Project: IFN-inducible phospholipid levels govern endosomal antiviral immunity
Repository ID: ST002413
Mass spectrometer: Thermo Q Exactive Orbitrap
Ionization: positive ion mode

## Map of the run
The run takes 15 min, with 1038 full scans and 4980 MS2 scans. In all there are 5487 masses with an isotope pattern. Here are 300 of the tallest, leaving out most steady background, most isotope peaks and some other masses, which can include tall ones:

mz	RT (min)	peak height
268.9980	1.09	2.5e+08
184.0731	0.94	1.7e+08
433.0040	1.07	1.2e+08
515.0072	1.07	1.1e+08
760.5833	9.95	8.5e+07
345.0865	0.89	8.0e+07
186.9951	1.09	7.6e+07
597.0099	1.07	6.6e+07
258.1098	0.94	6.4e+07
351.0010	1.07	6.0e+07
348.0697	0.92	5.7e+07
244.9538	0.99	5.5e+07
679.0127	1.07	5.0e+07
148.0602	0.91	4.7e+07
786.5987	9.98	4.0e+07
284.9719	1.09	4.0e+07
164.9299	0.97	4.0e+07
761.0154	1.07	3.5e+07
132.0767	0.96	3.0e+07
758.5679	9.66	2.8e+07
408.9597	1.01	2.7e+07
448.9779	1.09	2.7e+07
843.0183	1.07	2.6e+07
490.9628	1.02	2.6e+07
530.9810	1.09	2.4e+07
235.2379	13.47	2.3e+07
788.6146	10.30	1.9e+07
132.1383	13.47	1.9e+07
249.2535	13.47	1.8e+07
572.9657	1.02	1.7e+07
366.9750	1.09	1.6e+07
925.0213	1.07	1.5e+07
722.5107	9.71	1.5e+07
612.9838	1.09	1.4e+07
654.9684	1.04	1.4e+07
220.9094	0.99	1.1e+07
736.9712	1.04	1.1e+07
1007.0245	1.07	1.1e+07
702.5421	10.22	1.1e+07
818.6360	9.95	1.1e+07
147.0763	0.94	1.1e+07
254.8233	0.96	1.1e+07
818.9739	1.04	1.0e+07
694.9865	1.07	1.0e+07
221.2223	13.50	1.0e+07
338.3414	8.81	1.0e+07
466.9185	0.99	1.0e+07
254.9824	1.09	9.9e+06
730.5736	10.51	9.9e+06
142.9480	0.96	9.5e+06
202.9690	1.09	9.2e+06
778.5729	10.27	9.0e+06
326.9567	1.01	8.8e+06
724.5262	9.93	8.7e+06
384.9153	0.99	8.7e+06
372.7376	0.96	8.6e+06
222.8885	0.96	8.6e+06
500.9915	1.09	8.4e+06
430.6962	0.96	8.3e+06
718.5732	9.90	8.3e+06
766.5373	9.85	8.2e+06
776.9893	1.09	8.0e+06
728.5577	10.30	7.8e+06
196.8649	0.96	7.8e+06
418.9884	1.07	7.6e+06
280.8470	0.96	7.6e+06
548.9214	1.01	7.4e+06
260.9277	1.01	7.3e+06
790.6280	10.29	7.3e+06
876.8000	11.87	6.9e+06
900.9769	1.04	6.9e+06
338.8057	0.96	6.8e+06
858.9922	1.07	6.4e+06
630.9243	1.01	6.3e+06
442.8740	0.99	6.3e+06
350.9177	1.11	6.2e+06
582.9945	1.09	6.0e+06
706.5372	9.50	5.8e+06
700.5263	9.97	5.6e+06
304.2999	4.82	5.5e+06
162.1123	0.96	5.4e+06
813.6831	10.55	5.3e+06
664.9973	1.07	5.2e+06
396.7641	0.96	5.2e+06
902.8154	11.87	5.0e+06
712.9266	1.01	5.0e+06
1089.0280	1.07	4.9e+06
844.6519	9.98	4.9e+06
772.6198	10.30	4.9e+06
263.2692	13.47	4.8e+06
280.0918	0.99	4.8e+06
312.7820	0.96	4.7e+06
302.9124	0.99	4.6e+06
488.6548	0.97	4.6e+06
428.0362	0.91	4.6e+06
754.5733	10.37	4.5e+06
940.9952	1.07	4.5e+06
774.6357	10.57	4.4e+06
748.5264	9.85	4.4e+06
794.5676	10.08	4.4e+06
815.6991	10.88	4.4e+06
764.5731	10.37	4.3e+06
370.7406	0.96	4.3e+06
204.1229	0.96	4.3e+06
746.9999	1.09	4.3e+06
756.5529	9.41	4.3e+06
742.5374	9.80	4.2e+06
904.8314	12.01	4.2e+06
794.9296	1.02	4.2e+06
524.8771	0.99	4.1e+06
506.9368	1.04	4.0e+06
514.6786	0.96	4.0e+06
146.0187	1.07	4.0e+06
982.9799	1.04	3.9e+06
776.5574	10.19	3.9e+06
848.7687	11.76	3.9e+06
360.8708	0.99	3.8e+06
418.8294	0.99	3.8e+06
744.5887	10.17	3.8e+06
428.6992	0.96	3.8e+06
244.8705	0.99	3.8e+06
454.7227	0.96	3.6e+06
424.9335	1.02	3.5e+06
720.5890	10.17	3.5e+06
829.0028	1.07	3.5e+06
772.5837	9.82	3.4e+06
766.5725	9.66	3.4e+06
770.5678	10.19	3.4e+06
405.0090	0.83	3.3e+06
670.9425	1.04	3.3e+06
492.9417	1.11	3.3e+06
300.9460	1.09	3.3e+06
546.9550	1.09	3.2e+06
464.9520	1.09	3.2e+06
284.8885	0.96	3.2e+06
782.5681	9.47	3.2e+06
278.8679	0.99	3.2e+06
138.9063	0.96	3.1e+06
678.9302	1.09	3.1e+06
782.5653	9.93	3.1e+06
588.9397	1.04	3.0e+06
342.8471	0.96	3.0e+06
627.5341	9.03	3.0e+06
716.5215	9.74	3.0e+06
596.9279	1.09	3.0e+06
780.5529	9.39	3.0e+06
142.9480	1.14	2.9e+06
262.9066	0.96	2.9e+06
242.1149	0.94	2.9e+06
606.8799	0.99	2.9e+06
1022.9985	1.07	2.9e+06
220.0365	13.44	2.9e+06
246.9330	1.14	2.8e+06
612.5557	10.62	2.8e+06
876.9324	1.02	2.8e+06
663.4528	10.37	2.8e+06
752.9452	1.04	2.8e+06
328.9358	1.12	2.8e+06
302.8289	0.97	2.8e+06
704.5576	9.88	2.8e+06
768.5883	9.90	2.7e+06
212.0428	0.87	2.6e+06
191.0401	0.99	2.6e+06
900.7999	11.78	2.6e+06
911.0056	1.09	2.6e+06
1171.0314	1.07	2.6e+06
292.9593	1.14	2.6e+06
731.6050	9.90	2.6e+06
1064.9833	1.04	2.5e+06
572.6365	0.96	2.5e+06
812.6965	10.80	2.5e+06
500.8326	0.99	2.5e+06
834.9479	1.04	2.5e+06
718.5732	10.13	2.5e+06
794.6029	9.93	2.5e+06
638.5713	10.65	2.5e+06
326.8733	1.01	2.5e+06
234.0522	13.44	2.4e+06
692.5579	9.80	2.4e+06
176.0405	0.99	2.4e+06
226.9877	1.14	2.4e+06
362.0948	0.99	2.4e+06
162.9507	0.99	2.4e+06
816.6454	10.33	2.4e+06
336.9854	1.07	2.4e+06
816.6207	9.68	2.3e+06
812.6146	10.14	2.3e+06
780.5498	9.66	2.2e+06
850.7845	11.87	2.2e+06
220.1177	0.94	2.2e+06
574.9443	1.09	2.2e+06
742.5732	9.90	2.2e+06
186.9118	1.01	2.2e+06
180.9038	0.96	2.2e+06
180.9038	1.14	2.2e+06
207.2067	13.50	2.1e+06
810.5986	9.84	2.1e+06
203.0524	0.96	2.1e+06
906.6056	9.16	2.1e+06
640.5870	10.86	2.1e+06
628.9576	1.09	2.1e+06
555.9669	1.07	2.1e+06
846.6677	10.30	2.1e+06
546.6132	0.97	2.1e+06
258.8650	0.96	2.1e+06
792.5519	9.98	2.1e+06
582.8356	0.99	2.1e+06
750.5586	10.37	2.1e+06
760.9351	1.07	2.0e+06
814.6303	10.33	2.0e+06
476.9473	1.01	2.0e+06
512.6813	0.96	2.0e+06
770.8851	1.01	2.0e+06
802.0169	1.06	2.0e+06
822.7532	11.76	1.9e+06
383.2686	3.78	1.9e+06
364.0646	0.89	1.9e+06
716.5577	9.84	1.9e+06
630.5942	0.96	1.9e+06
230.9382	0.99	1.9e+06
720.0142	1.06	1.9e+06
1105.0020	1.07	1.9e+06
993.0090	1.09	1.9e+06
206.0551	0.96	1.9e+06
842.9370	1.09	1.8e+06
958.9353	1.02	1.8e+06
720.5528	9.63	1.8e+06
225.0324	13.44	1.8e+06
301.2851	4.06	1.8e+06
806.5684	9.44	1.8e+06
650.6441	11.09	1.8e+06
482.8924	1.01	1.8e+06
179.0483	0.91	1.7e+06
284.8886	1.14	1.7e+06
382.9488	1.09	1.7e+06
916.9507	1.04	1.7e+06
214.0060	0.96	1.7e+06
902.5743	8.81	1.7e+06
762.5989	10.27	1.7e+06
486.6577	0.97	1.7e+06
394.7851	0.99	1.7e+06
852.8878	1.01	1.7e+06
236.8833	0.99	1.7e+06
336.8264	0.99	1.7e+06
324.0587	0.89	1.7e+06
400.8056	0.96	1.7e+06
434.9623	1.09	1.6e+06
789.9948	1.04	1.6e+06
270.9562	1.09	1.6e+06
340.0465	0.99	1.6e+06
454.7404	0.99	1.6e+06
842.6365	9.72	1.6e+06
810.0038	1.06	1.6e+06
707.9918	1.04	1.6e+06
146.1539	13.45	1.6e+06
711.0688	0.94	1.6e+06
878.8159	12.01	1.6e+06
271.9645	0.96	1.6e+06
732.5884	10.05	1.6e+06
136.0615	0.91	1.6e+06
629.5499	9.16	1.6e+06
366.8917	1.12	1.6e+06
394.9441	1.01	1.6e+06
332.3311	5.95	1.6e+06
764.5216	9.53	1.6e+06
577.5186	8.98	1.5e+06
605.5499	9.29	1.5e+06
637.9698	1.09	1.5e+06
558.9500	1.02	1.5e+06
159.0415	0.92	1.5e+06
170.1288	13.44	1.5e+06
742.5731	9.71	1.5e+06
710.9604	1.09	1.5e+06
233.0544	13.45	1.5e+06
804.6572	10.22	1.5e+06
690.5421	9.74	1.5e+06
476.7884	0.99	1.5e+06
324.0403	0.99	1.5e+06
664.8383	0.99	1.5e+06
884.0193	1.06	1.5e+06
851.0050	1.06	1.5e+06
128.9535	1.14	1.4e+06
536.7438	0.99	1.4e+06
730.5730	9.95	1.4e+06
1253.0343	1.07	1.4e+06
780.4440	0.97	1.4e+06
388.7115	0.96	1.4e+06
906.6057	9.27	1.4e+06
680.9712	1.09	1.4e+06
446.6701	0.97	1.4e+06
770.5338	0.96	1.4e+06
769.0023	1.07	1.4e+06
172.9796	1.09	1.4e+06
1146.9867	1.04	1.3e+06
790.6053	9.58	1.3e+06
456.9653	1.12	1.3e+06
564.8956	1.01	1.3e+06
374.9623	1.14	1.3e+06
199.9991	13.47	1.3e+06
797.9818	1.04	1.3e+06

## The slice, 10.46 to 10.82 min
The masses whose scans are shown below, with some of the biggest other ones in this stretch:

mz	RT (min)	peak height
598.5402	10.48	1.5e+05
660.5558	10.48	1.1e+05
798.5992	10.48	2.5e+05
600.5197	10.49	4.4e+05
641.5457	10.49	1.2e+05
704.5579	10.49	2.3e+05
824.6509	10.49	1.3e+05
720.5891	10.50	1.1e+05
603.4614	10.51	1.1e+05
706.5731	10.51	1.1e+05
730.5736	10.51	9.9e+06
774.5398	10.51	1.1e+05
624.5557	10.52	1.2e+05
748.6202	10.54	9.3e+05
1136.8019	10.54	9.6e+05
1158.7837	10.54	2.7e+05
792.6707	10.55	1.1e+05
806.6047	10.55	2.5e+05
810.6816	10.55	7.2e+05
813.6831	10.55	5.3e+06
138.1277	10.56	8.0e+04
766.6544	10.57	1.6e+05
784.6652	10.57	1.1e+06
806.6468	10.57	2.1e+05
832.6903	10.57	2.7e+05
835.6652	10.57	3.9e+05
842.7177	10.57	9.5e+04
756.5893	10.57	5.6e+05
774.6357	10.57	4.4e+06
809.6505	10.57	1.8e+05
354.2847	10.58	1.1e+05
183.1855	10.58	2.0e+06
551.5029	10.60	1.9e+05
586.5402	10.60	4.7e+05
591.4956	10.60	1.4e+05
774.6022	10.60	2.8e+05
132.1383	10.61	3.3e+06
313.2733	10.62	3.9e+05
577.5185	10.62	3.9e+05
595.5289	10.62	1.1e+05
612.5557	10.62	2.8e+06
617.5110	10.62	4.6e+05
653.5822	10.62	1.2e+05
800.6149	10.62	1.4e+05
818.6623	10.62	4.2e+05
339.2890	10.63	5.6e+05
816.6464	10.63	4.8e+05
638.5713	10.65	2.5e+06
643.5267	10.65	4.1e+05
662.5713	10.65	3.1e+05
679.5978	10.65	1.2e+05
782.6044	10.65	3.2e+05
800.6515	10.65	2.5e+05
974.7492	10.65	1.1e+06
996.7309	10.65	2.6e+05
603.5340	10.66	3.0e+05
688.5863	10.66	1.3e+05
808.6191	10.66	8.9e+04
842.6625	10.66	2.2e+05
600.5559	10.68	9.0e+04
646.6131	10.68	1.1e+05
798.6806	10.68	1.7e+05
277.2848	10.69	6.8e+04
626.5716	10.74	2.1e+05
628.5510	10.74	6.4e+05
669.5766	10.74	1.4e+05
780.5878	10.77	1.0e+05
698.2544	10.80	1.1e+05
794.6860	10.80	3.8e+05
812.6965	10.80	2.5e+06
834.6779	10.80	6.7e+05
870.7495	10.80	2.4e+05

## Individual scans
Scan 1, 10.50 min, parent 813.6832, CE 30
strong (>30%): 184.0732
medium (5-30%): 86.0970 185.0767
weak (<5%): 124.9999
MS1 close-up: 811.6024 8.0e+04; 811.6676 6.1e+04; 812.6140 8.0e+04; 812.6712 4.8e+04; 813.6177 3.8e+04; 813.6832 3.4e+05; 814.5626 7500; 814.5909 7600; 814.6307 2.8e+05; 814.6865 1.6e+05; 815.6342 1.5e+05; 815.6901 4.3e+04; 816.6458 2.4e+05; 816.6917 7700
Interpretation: Level 3: SM 42:2;O2 | C47H93N2O6P | [M+H]+.
Annotated peaks: 86.0970 = C5H12N+ | 184.0732 = C5H15NO4P+

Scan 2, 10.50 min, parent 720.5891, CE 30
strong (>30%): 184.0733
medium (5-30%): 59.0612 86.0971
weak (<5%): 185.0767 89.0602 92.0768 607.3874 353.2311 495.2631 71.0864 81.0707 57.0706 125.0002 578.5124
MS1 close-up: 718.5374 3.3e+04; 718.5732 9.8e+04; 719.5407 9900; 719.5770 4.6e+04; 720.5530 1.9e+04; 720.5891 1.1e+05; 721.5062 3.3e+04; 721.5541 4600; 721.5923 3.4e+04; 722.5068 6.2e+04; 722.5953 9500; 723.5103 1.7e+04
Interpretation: [M+H]+ of PC O-32:0, C40H82NO7P (rule-based lipid annotation).
Annotated peaks: 86.0971 = C5H12N+ | 184.0733 = C5H15NO4P+

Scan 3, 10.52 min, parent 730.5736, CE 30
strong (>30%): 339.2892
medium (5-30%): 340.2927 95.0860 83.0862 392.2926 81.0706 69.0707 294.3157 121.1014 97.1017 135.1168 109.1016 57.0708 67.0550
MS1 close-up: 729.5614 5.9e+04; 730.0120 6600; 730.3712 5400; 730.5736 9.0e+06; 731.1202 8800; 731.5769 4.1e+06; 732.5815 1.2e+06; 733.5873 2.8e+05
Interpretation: Composition C41H81NO7P+; not identified further. (p = 1.00). Class: Glycerophospholipids.
Annotated peaks: 57.0708 = C4H9+ | 67.0550 = C5H7+ | 69.0707 = C5H9+ | 81.0706 = C6H9+ | 83.0862 = C6H11+ | 95.0860 = C7H11+ | 97.1017 = C7H13+ | 109.1016 = C8H13+ | 121.1014 = C9H13+ | 135.1168 = C10H15+ | 294.3157 = C20H40N+ | 392.2926 = C20H43NO4P+

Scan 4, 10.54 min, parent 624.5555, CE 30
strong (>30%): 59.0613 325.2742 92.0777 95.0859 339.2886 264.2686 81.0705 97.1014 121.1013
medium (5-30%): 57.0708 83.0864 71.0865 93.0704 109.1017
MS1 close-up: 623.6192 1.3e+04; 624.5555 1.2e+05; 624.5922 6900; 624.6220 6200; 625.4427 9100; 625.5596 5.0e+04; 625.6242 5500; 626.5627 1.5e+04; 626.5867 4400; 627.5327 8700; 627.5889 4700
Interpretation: Composition C38H74NO5+; not identified further. (p = 0.98). Class: Glycerolipids.
Annotated peaks: 57.0708 = C4H9+ | 71.0865 = C5H11+ | 81.0705 = C6H9+ | 83.0864 = C6H11+ | 93.0704 = C7H9+ | 95.0859 = C7H11+ | 97.1014 = C7H13+ | 109.1017 = C8H13+ | 121.1013 = C9H13+ | 264.2686 = C18H34N+ | 325.2742 = C20H37O3+

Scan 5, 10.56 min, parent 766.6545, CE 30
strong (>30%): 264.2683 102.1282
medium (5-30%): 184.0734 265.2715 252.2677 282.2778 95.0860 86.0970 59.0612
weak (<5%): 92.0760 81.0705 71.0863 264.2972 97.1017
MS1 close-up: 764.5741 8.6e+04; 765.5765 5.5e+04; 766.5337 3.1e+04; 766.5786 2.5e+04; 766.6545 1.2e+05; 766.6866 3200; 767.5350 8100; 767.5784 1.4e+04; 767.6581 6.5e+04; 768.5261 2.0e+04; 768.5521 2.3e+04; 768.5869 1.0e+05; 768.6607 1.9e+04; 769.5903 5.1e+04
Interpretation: Best ion formula, uncertain: C46H88NO7+.

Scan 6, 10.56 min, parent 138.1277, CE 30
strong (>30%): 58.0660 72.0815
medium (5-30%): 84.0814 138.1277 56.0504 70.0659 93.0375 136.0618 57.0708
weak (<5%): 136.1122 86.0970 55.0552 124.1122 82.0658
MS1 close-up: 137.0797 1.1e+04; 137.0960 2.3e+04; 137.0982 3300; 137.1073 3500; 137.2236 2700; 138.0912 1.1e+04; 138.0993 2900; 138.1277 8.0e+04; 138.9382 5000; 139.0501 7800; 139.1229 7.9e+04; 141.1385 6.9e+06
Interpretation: Composition C9H16N+; not identified further. (p = 0.99).
Annotated peaks: 56.0504 = C3H6N+ loss of C6H10 | 57.0708 = C4H9+ loss of C5H7N | 58.0660 = C3H8N+ loss of C6H8 | 70.0659 = C4H8N+ loss of C5H8 | 72.0815 = C4H10N+ loss of C5H6 | 84.0814 = C5H10N+ loss of C4H6 | 138.1277 = C9H16N+ precursor

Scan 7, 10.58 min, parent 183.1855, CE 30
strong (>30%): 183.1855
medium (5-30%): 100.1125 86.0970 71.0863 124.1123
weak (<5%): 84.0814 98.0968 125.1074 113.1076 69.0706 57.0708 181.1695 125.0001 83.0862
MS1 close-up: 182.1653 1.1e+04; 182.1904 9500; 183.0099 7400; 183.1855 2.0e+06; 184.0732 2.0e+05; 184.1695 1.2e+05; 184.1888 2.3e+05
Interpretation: Composition C11H23N2+; not identified further. (p = 0.99).
Annotated peaks: 57.0708 = C4H9+ loss of C7H14N2 | 69.0706 = C5H9+ loss of C6H14N2 | 71.0863 = C5H11+ loss of C6H12N2 | 83.0862 = C6H11+ loss of C5H12N2 | 84.0814 = C5H10N+ loss of C6H13N | 86.0970 = C5H12N+ loss of C6H11N | 98.0968 = C6H12N+ loss of C5H11N | 100.1125 = C6H14N+ loss of C5H9N | 113.1076 = C6H13N2+ loss of C5H10 | 124.1123 = C8H14N+ loss of C3H9N | 125.1074 = C7H13N2+ loss of C4H10 | 183.1855 = C11H23N2+ precursor

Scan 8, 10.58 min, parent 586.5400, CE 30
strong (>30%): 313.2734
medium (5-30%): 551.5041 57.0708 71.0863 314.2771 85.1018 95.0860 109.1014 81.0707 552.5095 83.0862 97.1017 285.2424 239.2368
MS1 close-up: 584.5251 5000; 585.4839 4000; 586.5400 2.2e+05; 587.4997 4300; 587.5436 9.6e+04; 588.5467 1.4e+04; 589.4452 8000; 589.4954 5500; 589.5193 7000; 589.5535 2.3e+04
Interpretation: The fragments point to diacylglycerol: DG 16:0_16:0, C35H68O5, [M+NH4]+.
Annotated peaks: 57.0708 = C4H9+ | 71.0863 = C5H11+ | 81.0707 = C6H9+ | 83.0862 = C6H11+ | 85.1018 = C6H13+ | 95.0860 = C7H11+ | 97.1017 = C7H13+ | 109.1014 = C8H13+ | 551.5041 = C35H67O4+ loss of H2O + NH3

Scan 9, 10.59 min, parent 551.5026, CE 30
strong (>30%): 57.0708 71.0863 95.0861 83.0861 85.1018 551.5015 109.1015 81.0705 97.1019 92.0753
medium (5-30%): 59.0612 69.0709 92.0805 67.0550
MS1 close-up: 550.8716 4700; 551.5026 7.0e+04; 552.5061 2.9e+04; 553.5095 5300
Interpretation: Elutes with scan 8, and together they fit one molecule, C35H68O5, as [M+NH4]+ there and [M+H-H2O]+ here. The ion is then C35H67O4+.
Annotated peaks: 57.0708 = C4H9+ | 67.0550 = C5H7+ | 69.0709 = C5H9+ | 71.0863 = C5H11+ | 81.0705 = C6H9+ | 83.0861 = C6H11+ | 85.1018 = C6H13+ | 95.0861 = C7H11+ | 97.1019 = C7H13+ | 109.1015 = C8H13+ | 551.5015 = C35H67O4+ precursor

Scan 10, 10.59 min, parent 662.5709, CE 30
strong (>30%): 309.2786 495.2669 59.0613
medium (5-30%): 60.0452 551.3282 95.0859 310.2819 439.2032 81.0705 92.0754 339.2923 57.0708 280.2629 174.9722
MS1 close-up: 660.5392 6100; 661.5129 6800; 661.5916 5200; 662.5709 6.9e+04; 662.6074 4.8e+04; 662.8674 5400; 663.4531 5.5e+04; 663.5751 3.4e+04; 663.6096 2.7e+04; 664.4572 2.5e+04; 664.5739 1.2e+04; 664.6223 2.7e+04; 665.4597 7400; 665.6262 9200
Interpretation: Composition C41H76NO5+; not identified further. A better scan would help confirm this.

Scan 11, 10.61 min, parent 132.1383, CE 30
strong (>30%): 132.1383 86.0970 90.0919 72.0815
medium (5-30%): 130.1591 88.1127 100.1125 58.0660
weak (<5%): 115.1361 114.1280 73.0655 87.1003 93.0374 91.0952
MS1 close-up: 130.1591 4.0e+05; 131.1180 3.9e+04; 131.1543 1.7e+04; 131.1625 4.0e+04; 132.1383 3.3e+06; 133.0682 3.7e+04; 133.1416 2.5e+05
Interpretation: Composition C7H18NO+; not identified further. (p = 0.99). Class: Organonitrogen compounds.
Annotated peaks: 58.0660 = C3H8N+ loss of C4H10O | 72.0815 = C4H10N+ loss of C3H8O | 73.0655 = C4H9O+ loss of C3H9N | 86.0970 = C5H12N+ loss of C2H6O | 88.1127 = C5H14N+ loss of C2H4O | 90.0919 = C4H12NO+ loss of C3H6 | 100.1125 = C6H14N+ loss of CH4O | 114.1280 = C7H16N+ loss of H2O | 132.1383 = C7H18NO+ precursor

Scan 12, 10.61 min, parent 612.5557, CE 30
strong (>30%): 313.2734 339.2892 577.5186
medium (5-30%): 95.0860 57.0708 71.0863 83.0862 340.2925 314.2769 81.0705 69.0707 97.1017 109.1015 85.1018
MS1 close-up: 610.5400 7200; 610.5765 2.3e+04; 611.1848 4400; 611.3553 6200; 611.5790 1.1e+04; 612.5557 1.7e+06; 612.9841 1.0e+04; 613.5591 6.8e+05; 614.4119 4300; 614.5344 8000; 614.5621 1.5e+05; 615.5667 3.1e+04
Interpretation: diacylglycerol; DG 16:0_18:1; C37H70O5; [M+NH4]+. Double-bond positions are not determined.
Annotated peaks: 57.0708 = C4H9+ | 69.0707 = C5H9+ | 71.0863 = C5H11+ | 81.0705 = C6H9+ | 83.0862 = C6H11+ | 85.1018 = C6H13+ | 95.0860 = C7H11+ | 97.1017 = C7H13+ | 109.1015 = C8H13+

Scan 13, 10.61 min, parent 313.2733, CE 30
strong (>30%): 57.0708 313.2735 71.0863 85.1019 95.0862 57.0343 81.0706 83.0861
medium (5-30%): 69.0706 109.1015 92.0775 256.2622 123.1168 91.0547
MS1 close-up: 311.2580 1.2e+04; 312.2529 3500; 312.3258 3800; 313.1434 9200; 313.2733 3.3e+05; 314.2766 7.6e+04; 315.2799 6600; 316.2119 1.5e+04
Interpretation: Composition C19H37O3+; not identified further. (p = 1.00). Class: Glycerolipids.
Annotated peaks: 57.0343 = C3H5O+ | 57.0708 = C4H9+ | 69.0706 = C5H9+ | 71.0863 = C5H11+ | 81.0706 = C6H9+ | 83.0861 = C6H11+ | 85.1019 = C6H13+ | 91.0547 = C7H7+ | 95.0862 = C7H11+ | 109.1015 = C8H13+ | 123.1168 = C9H15+ loss of C10H22O3 | 313.2735 = C19H37O3+ precursor

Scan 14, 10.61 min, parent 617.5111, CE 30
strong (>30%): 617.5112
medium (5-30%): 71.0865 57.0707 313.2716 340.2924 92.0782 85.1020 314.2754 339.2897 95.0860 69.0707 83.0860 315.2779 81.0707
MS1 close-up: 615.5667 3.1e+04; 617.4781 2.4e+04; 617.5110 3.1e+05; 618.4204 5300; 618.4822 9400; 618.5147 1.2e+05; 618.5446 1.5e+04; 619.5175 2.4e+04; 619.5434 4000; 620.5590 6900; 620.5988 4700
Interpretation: Comes out with scan 12, and the two masses fit one molecule, C37H70O5, as [M+NH4]+ there and [M+Na]+ here. So this ion is probably C37H70NaO5+.

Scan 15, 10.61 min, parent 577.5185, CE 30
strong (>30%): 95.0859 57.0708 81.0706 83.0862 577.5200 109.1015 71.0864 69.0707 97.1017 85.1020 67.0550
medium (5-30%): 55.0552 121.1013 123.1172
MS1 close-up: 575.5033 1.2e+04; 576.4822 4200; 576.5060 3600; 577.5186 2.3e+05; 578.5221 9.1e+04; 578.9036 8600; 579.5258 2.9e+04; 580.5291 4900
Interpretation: Elutes with scan 12, and together they fit one molecule, C37H70O5, as [M+NH4]+ there and [M+H-H2O]+ here. The ion is then C37H69O4+.
Annotated peaks: 55.0552 = C4H7+ | 57.0708 = C4H9+ | 67.0550 = C5H7+ | 69.0707 = C5H9+ | 71.0864 = C5H11+ | 81.0706 = C6H9+ | 83.0862 = C6H11+ | 85.1020 = C6H13+ | 95.0859 = C7H11+ | 97.1017 = C7H13+ | 109.1015 = C8H13+ | 121.1013 = C9H13+ | 123.1172 = C9H15+ | 577.5200 = C37H69O4+ precursor

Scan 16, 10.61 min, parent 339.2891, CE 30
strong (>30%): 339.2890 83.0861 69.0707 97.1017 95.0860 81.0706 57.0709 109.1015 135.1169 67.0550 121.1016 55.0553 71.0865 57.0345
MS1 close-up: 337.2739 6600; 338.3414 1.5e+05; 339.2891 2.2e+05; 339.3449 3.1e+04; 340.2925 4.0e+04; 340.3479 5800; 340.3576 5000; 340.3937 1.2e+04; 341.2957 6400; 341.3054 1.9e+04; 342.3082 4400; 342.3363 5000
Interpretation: Composition C21H39O3+; not identified further. (p = 1.00). Class: Glycerolipids. May be an in-source fragment.
Annotated peaks: 55.0553 = C4H7+ | 57.0345 = C3H5O+ | 57.0709 = C4H9+ | 67.0550 = C5H7+ | 69.0707 = C5H9+ | 71.0865 = C5H11+ | 81.0706 = C6H9+ | 83.0861 = C6H11+ | 95.0860 = C7H11+ | 97.1017 = C7H13+ | 109.1015 = C8H13+ | 121.1016 = C9H13+ | 135.1169 = C10H15+ | 339.2890 = C21H39O3+ precursor

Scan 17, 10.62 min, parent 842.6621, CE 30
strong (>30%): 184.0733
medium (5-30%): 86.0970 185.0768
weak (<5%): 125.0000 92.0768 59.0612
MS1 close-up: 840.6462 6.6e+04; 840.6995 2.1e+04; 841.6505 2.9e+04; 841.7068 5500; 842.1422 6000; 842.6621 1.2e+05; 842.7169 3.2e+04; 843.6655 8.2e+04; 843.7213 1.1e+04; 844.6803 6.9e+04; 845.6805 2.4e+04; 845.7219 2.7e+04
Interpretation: Fragments are those of a phosphatidylcholine. Mass fits PC 40:2, C48H92NO8P, as [M+H]+. Sum composition; the individual chains are not resolved.
Annotated peaks: 86.0970 = C5H12N+ | 184.0733 = C5H15NO4P+

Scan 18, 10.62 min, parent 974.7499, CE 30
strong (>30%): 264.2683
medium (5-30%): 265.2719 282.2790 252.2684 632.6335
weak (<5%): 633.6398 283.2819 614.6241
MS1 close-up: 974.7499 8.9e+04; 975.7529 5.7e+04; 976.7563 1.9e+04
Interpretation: Composition C54H104NO13+; not identified further.

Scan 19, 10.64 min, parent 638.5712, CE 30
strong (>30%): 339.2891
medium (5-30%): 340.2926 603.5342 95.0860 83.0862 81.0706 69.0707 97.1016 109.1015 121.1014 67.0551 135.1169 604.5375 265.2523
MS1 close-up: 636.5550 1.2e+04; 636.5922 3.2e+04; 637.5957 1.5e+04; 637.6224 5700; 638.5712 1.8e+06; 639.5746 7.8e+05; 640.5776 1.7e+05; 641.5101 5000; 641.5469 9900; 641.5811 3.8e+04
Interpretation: [M+NH4]+ of DG 18:1_18:1, C39H72O5 (rule-based lipid annotation).
Annotated peaks: 67.0551 = C5H7+ | 69.0707 = C5H9+ | 81.0706 = C6H9+ | 83.0862 = C6H11+ | 95.0860 = C7H11+ | 97.1016 = C7H13+ | 109.1015 = C8H13+ | 121.1014 = C9H13+ | 135.1169 = C10H15+

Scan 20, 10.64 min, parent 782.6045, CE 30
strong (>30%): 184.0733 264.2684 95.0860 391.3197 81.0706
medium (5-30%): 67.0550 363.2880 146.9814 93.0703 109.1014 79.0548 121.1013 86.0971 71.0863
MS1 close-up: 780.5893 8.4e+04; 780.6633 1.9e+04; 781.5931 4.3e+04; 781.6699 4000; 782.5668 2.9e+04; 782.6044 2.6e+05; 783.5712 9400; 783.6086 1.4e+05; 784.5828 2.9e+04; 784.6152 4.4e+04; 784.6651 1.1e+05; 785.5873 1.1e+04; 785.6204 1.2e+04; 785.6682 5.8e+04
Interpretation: Composition C45H85NO7P+; not identified further. (p = 0.97). Class: Glycerophospholipids.
Annotated peaks: 67.0550 = C5H7+ | 71.0863 = C5H11+ | 79.0548 = C6H7+ | 81.0706 = C6H9+ | 86.0971 = C5H12N+ | 93.0703 = C7H9+ | 95.0860 = C7H11+ | 109.1014 = C8H13+ | 121.1013 = C9H13+ | 184.0733 = C5H15NO4P+

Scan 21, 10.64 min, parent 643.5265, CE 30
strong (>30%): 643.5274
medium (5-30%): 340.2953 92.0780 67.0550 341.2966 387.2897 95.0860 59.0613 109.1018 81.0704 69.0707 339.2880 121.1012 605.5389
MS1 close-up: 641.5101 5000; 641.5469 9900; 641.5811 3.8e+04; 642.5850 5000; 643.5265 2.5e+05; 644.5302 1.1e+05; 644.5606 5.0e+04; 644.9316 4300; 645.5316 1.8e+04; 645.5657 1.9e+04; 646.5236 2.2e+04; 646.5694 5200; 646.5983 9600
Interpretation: Appears at about the same time as scan 19, and the two masses fit one molecule, C39H72O5, as [M+NH4]+ there and [M+Na]+ here. So this ion is probably C39H72NaO5+.
Annotated peaks: 67.0550 = C5H7+ | 69.0707 = C5H9+ | 81.0704 = C6H9+ | 95.0860 = C7H11+ | 109.1018 = C8H13+ | 121.1012 = C9H13+ | 339.2880 = C19H40NaO3+ | 387.2897 = C23H40NaO3+ | 643.5274 = C39H72NaO5+ precursor

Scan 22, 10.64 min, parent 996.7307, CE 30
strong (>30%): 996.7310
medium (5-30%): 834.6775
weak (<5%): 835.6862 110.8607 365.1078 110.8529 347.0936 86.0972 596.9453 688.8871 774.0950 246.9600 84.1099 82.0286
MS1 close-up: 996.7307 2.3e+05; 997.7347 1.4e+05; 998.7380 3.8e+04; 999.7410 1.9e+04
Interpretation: Best ion formula, uncertain: C54H103NNaO13+.

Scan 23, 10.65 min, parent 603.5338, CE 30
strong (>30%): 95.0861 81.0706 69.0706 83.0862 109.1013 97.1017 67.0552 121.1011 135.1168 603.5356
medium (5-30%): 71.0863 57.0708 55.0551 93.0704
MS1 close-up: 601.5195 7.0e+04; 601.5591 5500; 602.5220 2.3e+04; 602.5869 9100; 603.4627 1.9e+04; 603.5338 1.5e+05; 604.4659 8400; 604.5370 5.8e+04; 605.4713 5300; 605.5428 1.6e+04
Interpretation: Comes out with scan 19, and together they fit one molecule, C39H72O5, as [M+NH4]+ there and [M+H-H2O]+ here. So this ion is probably C39H71O4+.
Annotated peaks: 55.0551 = C4H7+ | 57.0708 = C4H9+ | 67.0552 = C5H7+ | 69.0706 = C5H9+ | 71.0863 = C5H11+ | 81.0706 = C6H9+ | 83.0862 = C6H11+ | 93.0704 = C7H9+ | 95.0861 = C7H11+ | 97.1017 = C7H13+ | 109.1013 = C8H13+ | 121.1011 = C9H13+ | 135.1168 = C10H15+ | 603.5356 = C39H71O4+ precursor

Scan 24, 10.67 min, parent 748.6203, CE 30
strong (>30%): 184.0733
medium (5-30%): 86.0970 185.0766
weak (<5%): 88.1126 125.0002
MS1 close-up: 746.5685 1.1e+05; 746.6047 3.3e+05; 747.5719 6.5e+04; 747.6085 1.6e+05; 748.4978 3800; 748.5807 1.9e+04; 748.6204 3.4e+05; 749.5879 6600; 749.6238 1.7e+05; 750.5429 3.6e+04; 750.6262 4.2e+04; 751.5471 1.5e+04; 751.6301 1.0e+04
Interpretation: [M+H]+ of PC O-34:0, C42H86NO7P (rule-based lipid annotation).
Annotated peaks: 86.0970 = C5H12N+ | 184.0733 = C5H15NO4P+

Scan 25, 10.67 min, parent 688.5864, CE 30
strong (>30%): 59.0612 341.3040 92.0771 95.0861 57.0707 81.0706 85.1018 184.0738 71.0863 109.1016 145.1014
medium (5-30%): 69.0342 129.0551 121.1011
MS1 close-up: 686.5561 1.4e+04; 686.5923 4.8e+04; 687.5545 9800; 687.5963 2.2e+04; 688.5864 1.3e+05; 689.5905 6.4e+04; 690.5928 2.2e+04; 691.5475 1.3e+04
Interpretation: Small ions: 145.1014 C11H13+, 129.0551 C6H9O3+, 109.1016 C8H13+, 95.0861 C7H11+, 85.1018 C6H13+, 81.0706 C6H9+, 71.0863 C5H11+, 69.0342 C4H5O+.

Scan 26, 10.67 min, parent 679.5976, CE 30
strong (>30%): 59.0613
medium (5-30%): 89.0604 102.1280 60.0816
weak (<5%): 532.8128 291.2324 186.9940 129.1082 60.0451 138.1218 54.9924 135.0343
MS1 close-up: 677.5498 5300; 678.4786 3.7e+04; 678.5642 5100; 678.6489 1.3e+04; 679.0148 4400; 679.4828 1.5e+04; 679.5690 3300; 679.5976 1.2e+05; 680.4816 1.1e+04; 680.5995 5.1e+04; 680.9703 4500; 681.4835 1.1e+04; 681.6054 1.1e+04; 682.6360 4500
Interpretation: Composition C41H79N2O5+; not identified further. Another ion of the same compound would help confirm this. (p = 0.96).
Annotated peaks: 59.0613 = C2H7N2+ | 60.0816 = C3H10N+ | 102.1280 = C6H16N+ | 291.2324 = C19H31O2+

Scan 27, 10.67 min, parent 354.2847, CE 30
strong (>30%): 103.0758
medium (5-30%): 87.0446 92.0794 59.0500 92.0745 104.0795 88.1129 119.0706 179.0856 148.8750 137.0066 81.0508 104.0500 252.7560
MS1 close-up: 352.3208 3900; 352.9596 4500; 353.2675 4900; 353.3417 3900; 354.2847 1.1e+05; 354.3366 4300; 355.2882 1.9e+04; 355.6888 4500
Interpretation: Likely formula C17H36O6 ([M+NH4]+, ion C17H40NO6+). (p = 0.88). Class: Organooxygen compounds. A better scan would help confirm this.
Ranked candidates for C17H36O6 [M+NH4]+: CCCCOCCOCCOCOCCOCCOCCCC (38%) | other (62%)
Annotated peaks: 59.0500 = C3H7O+ | 87.0446 = C4H7O2+ | 103.0758 = C5H11O2+ | 119.0706 = C5H11O3+

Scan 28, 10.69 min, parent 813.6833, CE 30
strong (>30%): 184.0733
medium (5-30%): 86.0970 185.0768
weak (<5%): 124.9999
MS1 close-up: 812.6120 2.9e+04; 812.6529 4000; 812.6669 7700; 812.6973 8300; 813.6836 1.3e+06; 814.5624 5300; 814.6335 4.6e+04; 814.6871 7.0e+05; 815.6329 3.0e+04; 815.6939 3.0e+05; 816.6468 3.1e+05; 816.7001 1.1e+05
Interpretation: sphingomyelin; SM 42:2;O2; C47H93N2O6P; [M+H]+. Only the total of carbons and double bonds is known.
Annotated peaks: 86.0970 = C5H12N+ | 124.9999 = C2H6O4P+ | 184.0733 = C5H15NO4P+

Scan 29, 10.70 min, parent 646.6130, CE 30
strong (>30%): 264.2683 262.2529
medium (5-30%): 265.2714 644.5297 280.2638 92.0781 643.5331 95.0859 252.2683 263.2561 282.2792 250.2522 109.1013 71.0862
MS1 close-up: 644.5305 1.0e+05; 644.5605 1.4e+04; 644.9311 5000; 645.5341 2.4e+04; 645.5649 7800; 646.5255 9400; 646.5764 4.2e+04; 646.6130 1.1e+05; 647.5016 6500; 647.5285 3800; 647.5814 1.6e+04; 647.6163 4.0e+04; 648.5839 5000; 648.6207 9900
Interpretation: [M+H]+ of Cer 42:3;O2, C42H79NO3 (rule-based lipid annotation).
Annotated peaks: 71.0862 = C5H11+ | 95.0859 = C7H11+ | 109.1013 = C8H13+ | 280.2638 = C18H34NO+ | 282.2792 = C18H36NO+

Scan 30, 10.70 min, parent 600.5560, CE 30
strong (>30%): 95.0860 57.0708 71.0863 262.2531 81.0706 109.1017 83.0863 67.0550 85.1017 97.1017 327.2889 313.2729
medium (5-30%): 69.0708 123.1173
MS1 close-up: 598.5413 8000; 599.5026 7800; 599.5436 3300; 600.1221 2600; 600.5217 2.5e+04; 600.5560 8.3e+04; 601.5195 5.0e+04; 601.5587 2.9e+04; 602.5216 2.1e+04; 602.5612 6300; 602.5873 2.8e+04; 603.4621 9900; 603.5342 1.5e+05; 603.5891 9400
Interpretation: Composition C36H74NO5+; not identified further. (p = 1.00). Class: Glycerolipids.
Annotated peaks: 57.0708 = C4H9+ | 67.0550 = C5H7+ | 69.0708 = C5H9+ | 71.0863 = C5H11+ | 81.0706 = C6H9+ | 83.0863 = C6H11+ | 85.1017 = C6H13+ | 95.0860 = C7H11+ | 97.1017 = C7H13+ | 109.1017 = C8H13+ | 123.1173 = C9H15+ | 262.2531 = C18H32N+

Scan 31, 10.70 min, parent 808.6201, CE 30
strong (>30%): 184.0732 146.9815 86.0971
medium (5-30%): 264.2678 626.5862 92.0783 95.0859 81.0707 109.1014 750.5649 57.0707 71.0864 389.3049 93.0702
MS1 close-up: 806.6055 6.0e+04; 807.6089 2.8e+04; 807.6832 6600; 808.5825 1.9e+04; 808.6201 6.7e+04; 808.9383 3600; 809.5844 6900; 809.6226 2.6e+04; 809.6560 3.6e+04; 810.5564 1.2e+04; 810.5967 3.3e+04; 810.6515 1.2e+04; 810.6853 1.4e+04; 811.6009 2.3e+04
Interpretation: Best ion formula, uncertain: C47H87NO7P+.
Annotated peaks: 57.0707 = C4H9+ | 71.0864 = C5H11+ | 81.0707 = C6H9+ | 86.0971 = C5H12N+ | 93.0702 = C7H9+ | 95.0859 = C7H11+ | 109.1014 = C8H13+ | 184.0732 = C5H15NO4P+

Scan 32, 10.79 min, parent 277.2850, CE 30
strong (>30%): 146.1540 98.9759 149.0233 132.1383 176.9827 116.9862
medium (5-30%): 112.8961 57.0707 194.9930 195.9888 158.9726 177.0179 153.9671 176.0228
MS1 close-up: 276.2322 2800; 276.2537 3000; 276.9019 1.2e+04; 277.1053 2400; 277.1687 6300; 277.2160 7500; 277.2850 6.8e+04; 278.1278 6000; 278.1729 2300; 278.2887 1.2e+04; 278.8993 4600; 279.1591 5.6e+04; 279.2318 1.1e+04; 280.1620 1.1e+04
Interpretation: Small ions: 146.1540 C8H20NO+, 132.1383 C7H18NO+.

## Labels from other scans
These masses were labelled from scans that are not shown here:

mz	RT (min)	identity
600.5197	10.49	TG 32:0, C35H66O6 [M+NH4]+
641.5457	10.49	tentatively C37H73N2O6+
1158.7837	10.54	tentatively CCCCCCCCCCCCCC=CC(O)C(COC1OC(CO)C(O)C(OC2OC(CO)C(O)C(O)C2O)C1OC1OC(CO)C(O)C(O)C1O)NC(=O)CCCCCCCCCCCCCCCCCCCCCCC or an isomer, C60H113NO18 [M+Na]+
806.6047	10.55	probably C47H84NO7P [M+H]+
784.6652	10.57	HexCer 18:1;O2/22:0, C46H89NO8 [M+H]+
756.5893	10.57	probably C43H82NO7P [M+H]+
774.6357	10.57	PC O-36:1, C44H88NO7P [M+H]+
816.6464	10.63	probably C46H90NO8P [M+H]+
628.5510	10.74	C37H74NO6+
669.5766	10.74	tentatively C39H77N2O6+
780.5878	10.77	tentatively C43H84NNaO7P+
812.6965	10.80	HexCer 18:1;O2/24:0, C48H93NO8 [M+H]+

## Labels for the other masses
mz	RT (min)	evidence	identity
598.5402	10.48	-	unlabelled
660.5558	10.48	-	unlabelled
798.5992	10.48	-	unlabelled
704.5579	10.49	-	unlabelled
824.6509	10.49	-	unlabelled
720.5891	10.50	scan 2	PC O-32:0, C40H82NO7P [M+H]+
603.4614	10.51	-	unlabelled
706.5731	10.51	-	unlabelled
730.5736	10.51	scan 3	C41H81NO7P+
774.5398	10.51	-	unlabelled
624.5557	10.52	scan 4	C38H74NO5+
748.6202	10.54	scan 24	PC O-34:0, C42H86NO7P [M+H]+
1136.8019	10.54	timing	probably [M+H]+ of the molecule that gives 1158.7837 (C60H113NO18)
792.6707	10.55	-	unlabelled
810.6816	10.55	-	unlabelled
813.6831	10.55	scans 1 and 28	SM 42:2;O2, C47H93N2O6P [M+H]+
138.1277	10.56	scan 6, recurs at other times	C9H16N+ (perhaps background, or a peak's tail)
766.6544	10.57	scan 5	tentatively C46H88NO7+
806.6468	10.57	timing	probably [M+Na]+ of the molecule that gives 784.6652 (HexCer 18:1;O2/22:0)
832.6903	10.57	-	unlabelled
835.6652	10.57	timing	probably [M+Na]+ of the molecule that gives 813.6831 (SM 42:2;O2)
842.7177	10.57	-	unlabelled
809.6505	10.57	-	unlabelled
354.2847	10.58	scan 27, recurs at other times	probably C17H36O6 [M+NH4]+ (perhaps background, or a peak's tail)
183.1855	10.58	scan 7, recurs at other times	C11H23N2+ (perhaps background, or a peak's tail)
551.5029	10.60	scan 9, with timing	probably [M+H-H2O]+ of the molecule that gives 586.5402 (DG 16:0_16:0)
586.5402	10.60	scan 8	DG 16:0_16:0, C35H68O5 [M+NH4]+
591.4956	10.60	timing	probably [M+Na]+ of the molecule that gives 586.5402 (DG 16:0_16:0)
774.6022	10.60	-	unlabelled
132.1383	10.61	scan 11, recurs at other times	C7H18NO+ (perhaps background, or a peak's tail)
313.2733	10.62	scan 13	C19H37O3+
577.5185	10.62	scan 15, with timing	probably [M+H-H2O]+ of the molecule that gives 612.5557 (DG 16:0_18:1)
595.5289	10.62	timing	probably [M+H]+ of the molecule that gives 612.5557 (DG 16:0_18:1)
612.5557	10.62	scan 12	DG 16:0_18:1, C37H70O5 [M+NH4]+
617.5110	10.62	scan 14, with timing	probably [M+Na]+ of the molecule that gives 612.5557 (DG 16:0_18:1)
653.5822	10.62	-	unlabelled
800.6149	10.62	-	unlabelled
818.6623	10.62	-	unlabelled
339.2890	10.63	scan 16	C21H39O3+
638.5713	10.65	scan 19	DG 18:1_18:1, C39H72O5 [M+NH4]+
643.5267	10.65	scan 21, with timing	probably [M+Na]+ of the molecule that gives 638.5713 (DG 18:1_18:1)
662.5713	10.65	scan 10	probably C41H76NO5+
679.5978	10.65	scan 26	probably C41H79N2O5+
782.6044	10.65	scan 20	C45H85NO7P+
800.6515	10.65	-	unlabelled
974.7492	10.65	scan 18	probably C54H104NO13+
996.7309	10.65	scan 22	tentatively C54H103NNaO13+
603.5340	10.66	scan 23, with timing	probably [M+H-H2O]+ of the molecule that gives 638.5713 (DG 18:1_18:1)
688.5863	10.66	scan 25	unlabelled
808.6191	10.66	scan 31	tentatively C47H87NO7P+
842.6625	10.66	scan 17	PC 40:2, C48H92NO8P [M+H]+
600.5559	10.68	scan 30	C36H74NO5+
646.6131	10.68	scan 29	Cer 42:3;O2, C42H79NO3 [M+H]+
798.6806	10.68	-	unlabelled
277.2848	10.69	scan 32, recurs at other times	unlabelled (perhaps background, or a peak's tail)
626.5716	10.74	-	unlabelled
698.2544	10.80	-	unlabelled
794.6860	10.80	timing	probably [M+H-H2O]+ of the molecule that gives 812.6965 (HexCer 18:1;O2/24:0)
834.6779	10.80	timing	probably [M+Na]+ of the molecule that gives 812.6965 (HexCer 18:1;O2/24:0)
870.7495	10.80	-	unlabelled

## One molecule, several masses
- At 10.54 min, 2 masses probably come from one molecule, tentatively CCCCCCCCCCCCCC=CC(O)C(COC1OC(CO)C(O)C(OC2OC(CO)C(O)C(O)C2O)C1OC1OC(CO)C(O)C(O)C1O)NC(=O)CCCCCCCCCCCCCCCCCCCCCCC or an isomer (C60H113NO18): 1158.7837 [M+Na]+ and 1136.8019 [M+H]+.
- At 10.55 min, 2 masses probably come from one molecule, SM 42:2;O2 (C47H93N2O6P): 813.6831 [M+H]+ and 835.6652 [M+Na]+.
- At 10.57 min, 2 masses probably come from one molecule, HexCer 18:1;O2/22:0 (C46H89NO8): 784.6652 [M+H]+ and 806.6468 [M+Na]+.
- At 10.60 min, 3 masses probably come from one molecule, DG 16:0_16:0 (C35H68O5): 586.5402 [M+NH4]+, 591.4956 [M+Na]+ and 551.5029 [M+H-H2O]+.
- At 10.62 min, 4 masses probably come from one molecule, DG 16:0_18:1 (C37H70O5): 612.5557 [M+NH4]+, 595.5289 [M+H]+, 617.5110 [M+Na]+ and 577.5185 [M+H-H2O]+.
- At 10.65 min, 3 masses probably come from one molecule, DG 18:1_18:1 (C39H72O5): 638.5713 [M+NH4]+, 643.5267 [M+Na]+ and 603.5340 [M+H-H2O]+.
- At 10.80 min, 3 masses probably come from one molecule, HexCer 18:1;O2/24:0 (C48H93NO8): 812.6965 [M+H]+, 834.6779 [M+Na]+ and 794.6860 [M+H-H2O]+.